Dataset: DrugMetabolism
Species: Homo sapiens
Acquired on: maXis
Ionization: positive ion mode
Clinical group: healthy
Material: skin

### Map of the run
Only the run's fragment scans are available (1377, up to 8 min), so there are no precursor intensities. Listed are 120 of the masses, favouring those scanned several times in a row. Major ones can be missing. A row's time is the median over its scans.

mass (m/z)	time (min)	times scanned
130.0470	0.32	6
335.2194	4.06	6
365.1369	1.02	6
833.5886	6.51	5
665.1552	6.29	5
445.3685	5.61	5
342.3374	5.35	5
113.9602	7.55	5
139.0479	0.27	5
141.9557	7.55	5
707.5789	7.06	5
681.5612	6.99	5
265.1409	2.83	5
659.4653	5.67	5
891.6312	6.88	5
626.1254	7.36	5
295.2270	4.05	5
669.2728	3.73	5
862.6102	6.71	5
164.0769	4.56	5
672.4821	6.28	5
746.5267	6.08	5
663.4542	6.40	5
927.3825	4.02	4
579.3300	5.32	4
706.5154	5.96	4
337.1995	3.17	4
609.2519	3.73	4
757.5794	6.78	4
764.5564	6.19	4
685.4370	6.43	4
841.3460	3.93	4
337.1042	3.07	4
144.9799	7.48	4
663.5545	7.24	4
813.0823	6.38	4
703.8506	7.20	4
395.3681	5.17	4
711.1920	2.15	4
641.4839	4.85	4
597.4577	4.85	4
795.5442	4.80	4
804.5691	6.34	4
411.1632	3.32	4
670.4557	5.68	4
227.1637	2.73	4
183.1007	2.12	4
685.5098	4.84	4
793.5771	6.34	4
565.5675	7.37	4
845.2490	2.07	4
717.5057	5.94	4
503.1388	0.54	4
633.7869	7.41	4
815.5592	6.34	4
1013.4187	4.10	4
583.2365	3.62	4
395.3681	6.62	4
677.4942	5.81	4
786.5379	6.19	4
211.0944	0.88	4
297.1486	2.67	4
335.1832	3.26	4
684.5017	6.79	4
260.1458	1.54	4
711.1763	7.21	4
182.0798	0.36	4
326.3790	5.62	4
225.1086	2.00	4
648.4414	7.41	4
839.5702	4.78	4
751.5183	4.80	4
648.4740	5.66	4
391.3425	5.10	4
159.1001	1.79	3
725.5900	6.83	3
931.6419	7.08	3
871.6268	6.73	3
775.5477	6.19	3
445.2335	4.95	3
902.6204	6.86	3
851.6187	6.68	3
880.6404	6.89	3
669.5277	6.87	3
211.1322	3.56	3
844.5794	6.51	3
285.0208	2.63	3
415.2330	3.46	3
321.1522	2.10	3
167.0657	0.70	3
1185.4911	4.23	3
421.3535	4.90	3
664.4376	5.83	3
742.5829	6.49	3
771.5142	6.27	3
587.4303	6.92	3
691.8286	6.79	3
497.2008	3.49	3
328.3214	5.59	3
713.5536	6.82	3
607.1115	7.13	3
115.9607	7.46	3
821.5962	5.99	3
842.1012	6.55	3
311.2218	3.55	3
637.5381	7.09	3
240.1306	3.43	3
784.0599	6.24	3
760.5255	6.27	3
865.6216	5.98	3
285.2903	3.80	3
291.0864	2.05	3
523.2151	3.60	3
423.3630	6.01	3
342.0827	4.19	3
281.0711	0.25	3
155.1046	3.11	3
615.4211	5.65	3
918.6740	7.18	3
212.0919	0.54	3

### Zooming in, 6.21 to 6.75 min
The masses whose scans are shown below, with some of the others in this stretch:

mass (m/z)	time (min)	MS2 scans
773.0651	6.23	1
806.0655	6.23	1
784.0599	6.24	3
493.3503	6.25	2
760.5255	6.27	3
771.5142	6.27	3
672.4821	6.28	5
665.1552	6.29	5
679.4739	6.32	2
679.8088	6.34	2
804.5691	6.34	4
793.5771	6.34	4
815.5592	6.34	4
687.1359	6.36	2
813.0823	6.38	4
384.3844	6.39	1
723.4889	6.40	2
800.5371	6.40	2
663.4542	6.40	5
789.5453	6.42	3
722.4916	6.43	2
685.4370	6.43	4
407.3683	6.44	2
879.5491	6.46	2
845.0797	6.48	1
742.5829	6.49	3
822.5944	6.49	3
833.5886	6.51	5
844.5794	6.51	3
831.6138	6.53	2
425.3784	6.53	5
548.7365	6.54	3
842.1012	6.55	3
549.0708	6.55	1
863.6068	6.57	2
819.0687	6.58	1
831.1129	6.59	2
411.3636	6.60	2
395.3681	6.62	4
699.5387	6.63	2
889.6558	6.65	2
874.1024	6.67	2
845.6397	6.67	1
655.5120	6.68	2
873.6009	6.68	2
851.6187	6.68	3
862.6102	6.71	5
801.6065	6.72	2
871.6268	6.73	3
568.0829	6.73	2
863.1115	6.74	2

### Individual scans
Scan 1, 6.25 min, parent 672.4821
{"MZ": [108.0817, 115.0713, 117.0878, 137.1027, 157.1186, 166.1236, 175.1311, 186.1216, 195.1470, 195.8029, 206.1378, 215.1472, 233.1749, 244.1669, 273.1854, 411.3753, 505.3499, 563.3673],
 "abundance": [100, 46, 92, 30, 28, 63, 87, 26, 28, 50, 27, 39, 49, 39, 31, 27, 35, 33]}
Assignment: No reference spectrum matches. No confident formula. Low-mass fragments fit 166.1236 C10H16NO+, 108.0817 C7H10N+.

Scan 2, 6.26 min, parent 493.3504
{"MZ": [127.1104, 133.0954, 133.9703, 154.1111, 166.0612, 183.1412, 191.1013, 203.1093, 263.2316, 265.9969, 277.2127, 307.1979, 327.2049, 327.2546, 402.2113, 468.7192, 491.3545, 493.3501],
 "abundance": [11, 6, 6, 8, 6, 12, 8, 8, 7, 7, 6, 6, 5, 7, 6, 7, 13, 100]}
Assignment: Tentative composition C27H50NaO6+. A better scan would help confirm this.

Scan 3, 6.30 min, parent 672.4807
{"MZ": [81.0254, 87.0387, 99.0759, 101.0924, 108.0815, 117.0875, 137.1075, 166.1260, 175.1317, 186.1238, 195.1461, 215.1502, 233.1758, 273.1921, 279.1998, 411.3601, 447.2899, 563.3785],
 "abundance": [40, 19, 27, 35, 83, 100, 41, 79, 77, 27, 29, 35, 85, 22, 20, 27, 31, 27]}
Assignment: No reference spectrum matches. No confident formula. Low-mass fragments fit 137.1075 C8H13N2+, 108.0815 C7H10N+.

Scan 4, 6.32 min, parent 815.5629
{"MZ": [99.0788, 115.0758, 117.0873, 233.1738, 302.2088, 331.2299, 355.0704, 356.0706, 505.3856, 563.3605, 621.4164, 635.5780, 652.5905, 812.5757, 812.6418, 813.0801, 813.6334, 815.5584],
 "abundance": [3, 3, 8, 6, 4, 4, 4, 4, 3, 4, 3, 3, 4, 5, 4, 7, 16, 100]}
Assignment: Tentative composition C46H81NaO8P+. This ion alone may not settle the call.

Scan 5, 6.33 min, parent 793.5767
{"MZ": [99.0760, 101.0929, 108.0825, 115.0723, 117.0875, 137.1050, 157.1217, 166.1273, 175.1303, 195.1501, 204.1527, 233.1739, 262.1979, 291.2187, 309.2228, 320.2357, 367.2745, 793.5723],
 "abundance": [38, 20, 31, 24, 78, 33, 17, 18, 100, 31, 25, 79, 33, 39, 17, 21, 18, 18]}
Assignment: Tentative composition C44H83NaO8P+. This ion alone may not settle the call.
Annotated peaks:
m/z 793.5723 precursor
m/z 233.1739 C12H25O4+
m/z 175.1303 C9H19O3+
m/z 157.1217 C9H17O2+

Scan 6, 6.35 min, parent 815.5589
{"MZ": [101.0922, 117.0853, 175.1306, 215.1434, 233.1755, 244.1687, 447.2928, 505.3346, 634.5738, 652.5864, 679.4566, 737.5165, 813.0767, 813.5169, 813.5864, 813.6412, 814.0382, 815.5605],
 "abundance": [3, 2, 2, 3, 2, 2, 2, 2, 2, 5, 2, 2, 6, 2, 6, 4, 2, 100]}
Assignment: Tentative composition C46H81NaO8P+. This ion alone may not settle the call.

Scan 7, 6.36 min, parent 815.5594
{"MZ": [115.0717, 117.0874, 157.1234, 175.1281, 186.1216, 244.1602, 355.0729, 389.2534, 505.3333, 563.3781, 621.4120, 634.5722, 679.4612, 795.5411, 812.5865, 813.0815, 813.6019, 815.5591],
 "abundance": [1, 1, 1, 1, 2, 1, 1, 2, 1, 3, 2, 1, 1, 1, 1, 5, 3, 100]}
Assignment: Tentative composition C46H81NaO8P+. This ion alone may not settle the call.

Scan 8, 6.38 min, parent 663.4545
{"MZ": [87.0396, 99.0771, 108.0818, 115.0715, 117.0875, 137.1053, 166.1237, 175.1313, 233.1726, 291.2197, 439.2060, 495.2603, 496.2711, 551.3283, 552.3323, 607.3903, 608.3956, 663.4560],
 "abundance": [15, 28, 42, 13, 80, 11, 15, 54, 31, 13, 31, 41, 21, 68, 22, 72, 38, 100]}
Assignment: The ion is C42H64O4P+. A better scan would help confirm this.

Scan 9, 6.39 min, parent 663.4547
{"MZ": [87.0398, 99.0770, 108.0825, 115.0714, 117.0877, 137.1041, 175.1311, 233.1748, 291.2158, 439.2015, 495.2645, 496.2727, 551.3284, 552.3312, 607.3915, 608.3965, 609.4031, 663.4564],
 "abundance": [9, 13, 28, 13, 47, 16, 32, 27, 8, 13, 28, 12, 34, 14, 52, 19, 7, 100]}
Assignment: The ion is C42H64O4P+. A better scan would help confirm this.

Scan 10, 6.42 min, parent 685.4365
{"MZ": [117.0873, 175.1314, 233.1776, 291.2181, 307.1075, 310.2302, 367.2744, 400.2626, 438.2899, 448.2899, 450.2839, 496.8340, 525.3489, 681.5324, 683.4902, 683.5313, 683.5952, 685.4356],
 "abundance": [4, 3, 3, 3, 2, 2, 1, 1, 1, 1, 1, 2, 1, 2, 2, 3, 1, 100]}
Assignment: The ion is C42H63NaO4P+. This ion alone may not settle the call.

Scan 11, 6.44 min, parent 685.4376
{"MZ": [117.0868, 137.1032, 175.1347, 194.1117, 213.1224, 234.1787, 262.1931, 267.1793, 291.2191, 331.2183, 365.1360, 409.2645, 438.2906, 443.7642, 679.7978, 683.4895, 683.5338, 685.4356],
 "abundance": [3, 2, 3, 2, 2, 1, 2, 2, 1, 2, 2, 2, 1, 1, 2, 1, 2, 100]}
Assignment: The ion is C42H63NaO4P+. This ion alone may not settle the call.

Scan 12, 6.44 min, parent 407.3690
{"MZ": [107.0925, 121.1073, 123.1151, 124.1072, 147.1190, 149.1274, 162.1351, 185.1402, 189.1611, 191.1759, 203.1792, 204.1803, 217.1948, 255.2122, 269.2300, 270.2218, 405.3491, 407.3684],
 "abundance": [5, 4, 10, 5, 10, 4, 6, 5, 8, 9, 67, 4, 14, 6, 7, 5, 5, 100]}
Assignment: Tentative composition C30H47+.
Annotated peaks:
m/z 407.3684 precursor
m/z 255.2122 C19H27+ (loss of C11H20)
m/z 217.1948 C16H25+ (loss of C14H22)
m/z 203.1792 C15H23+
m/z 189.1611 C14H21+
m/z 123.1151 C9H15+

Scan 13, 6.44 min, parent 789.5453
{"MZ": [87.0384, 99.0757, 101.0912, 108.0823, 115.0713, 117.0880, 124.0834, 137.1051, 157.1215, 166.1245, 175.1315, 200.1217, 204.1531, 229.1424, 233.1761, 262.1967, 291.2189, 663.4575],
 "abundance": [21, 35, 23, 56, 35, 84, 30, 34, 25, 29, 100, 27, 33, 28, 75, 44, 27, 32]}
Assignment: Tentative composition C46H78O8P+. This ion alone may not settle the call. Much of the strong signal is not assigned to this ion.

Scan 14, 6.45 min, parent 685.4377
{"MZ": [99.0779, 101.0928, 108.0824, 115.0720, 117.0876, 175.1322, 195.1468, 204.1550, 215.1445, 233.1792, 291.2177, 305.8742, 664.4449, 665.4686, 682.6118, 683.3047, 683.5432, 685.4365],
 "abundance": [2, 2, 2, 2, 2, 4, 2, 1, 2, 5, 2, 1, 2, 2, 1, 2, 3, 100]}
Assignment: The ion is C42H63NaO4P+. This ion alone may not settle the call.

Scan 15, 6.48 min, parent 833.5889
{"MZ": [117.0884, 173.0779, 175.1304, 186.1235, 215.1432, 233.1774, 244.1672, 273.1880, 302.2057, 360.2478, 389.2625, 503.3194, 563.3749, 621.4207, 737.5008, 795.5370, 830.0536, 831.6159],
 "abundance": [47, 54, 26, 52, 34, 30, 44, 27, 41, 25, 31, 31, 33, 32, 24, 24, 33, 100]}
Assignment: Tentative composition C48H83NO8P+. What was isolated is the M+1 isotope of that ion.

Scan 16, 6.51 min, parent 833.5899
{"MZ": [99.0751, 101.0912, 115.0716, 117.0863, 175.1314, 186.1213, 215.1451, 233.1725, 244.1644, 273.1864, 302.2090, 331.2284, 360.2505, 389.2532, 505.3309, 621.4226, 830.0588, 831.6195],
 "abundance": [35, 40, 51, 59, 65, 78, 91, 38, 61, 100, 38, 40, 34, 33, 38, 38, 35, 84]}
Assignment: Tentative composition C48H83NO8P+. What was isolated is the M+1 isotope of that ion.

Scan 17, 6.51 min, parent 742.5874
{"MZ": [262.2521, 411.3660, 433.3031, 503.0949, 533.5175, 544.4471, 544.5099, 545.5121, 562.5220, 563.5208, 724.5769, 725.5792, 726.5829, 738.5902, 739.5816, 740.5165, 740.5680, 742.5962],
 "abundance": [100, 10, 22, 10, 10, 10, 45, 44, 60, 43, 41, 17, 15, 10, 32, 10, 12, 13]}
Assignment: Probably HexCer 36:2;O3, C42H79NO9, as [M+H]+.
Annotated peaks:
m/z 563.5208 C40H67O+
m/z 562.5220 C36H68NO3+ (loss of C6H12O6)
m/z 545.5121 C33H69O5+ (loss of C9H11NO4)
m/z 544.5099 C36H66NO2+ (loss of C6H14O7)
m/z 262.2521 C18H32N+

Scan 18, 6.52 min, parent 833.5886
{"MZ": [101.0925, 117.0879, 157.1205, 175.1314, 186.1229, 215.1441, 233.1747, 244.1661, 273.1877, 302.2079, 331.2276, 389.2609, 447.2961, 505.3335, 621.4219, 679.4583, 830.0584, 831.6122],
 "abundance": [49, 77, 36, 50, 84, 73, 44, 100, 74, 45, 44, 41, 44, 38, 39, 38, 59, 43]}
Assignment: A weak lead: PC 40:7, C48H82NO8P, [M+H]+. What was isolated is the M+1 isotope of that ion.

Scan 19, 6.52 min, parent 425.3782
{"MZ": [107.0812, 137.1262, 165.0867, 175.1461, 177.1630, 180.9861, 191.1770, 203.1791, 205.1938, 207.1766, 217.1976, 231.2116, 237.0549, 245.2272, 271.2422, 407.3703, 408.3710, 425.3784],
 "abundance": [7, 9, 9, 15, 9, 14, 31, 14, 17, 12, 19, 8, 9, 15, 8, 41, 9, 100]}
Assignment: The ion is C30H49O+.

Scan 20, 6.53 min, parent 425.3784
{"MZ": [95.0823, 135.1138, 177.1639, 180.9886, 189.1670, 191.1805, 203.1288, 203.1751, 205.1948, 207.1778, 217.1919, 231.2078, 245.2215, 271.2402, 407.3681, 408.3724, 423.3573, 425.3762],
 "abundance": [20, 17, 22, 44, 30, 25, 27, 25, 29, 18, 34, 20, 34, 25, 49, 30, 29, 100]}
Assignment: The ion is C30H49O+.

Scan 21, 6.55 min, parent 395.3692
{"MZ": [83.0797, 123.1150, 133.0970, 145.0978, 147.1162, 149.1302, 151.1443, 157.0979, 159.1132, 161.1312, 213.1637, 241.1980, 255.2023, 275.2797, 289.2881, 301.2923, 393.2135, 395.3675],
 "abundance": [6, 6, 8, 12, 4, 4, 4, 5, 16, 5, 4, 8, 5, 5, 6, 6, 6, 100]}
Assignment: Tentative composition C29H47+. A better scan would help confirm this.

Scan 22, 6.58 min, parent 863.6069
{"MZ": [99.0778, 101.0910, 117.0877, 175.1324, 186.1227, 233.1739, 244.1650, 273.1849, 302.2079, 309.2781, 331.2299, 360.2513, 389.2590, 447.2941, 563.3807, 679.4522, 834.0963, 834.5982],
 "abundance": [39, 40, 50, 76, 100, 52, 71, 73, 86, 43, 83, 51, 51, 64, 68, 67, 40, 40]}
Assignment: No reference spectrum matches. No confident formula.

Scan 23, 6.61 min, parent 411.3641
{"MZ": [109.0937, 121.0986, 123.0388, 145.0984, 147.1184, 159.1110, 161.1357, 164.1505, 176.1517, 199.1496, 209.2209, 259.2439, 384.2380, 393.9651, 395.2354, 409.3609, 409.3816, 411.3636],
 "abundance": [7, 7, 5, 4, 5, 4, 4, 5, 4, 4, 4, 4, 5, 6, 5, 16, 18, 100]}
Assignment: Tentative composition C29H47O+. A better scan would help confirm this.

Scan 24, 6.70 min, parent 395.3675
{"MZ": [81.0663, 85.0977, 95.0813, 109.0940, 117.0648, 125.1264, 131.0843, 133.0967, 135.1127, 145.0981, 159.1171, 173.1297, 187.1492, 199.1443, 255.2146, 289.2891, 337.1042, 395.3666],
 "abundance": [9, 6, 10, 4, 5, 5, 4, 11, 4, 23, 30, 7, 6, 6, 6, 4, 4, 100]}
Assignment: Tentative composition C29H47+.

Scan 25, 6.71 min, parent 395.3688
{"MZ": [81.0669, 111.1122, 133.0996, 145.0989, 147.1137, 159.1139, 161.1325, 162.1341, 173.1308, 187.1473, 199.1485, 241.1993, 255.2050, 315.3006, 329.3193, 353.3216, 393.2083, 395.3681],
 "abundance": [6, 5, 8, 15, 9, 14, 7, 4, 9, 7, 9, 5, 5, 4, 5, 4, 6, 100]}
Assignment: Tentative composition C29H47+. A better scan would help confirm this.

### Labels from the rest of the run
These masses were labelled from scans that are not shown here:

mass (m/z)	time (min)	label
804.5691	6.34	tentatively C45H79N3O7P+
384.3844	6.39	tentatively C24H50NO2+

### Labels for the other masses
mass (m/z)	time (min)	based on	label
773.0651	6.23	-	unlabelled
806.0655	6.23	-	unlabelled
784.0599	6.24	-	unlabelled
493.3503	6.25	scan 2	tentatively C27H50NaO6+
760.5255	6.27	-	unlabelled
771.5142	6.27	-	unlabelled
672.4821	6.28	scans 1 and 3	unlabelled
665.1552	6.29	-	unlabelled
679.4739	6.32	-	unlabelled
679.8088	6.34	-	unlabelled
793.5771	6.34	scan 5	tentatively C44H83NaO8P+
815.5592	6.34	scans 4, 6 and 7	tentatively C46H81NaO8P+
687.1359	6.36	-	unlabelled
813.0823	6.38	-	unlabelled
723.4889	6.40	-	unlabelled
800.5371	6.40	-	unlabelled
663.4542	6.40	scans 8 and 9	probably C42H64O4P+
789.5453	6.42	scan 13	tentatively C46H78O8P+ (the spectrum may be mixed)
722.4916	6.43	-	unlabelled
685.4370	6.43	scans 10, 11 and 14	probably C42H63NaO4P+
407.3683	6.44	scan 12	tentatively C30H47+
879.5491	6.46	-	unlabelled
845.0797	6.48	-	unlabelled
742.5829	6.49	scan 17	likely HexCer 36:2;O3, C42H79NO9 [M+H]+
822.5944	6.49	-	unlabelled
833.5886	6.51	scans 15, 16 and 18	perhaps an isotope peak of C48H83NO8P+
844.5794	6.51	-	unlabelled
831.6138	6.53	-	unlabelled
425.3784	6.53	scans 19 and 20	probably C30H49O+
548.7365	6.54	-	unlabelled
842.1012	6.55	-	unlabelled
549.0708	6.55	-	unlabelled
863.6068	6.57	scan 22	unlabelled
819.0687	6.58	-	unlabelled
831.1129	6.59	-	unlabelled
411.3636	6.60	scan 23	tentatively C29H47O+
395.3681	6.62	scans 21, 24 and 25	tentatively C29H47+
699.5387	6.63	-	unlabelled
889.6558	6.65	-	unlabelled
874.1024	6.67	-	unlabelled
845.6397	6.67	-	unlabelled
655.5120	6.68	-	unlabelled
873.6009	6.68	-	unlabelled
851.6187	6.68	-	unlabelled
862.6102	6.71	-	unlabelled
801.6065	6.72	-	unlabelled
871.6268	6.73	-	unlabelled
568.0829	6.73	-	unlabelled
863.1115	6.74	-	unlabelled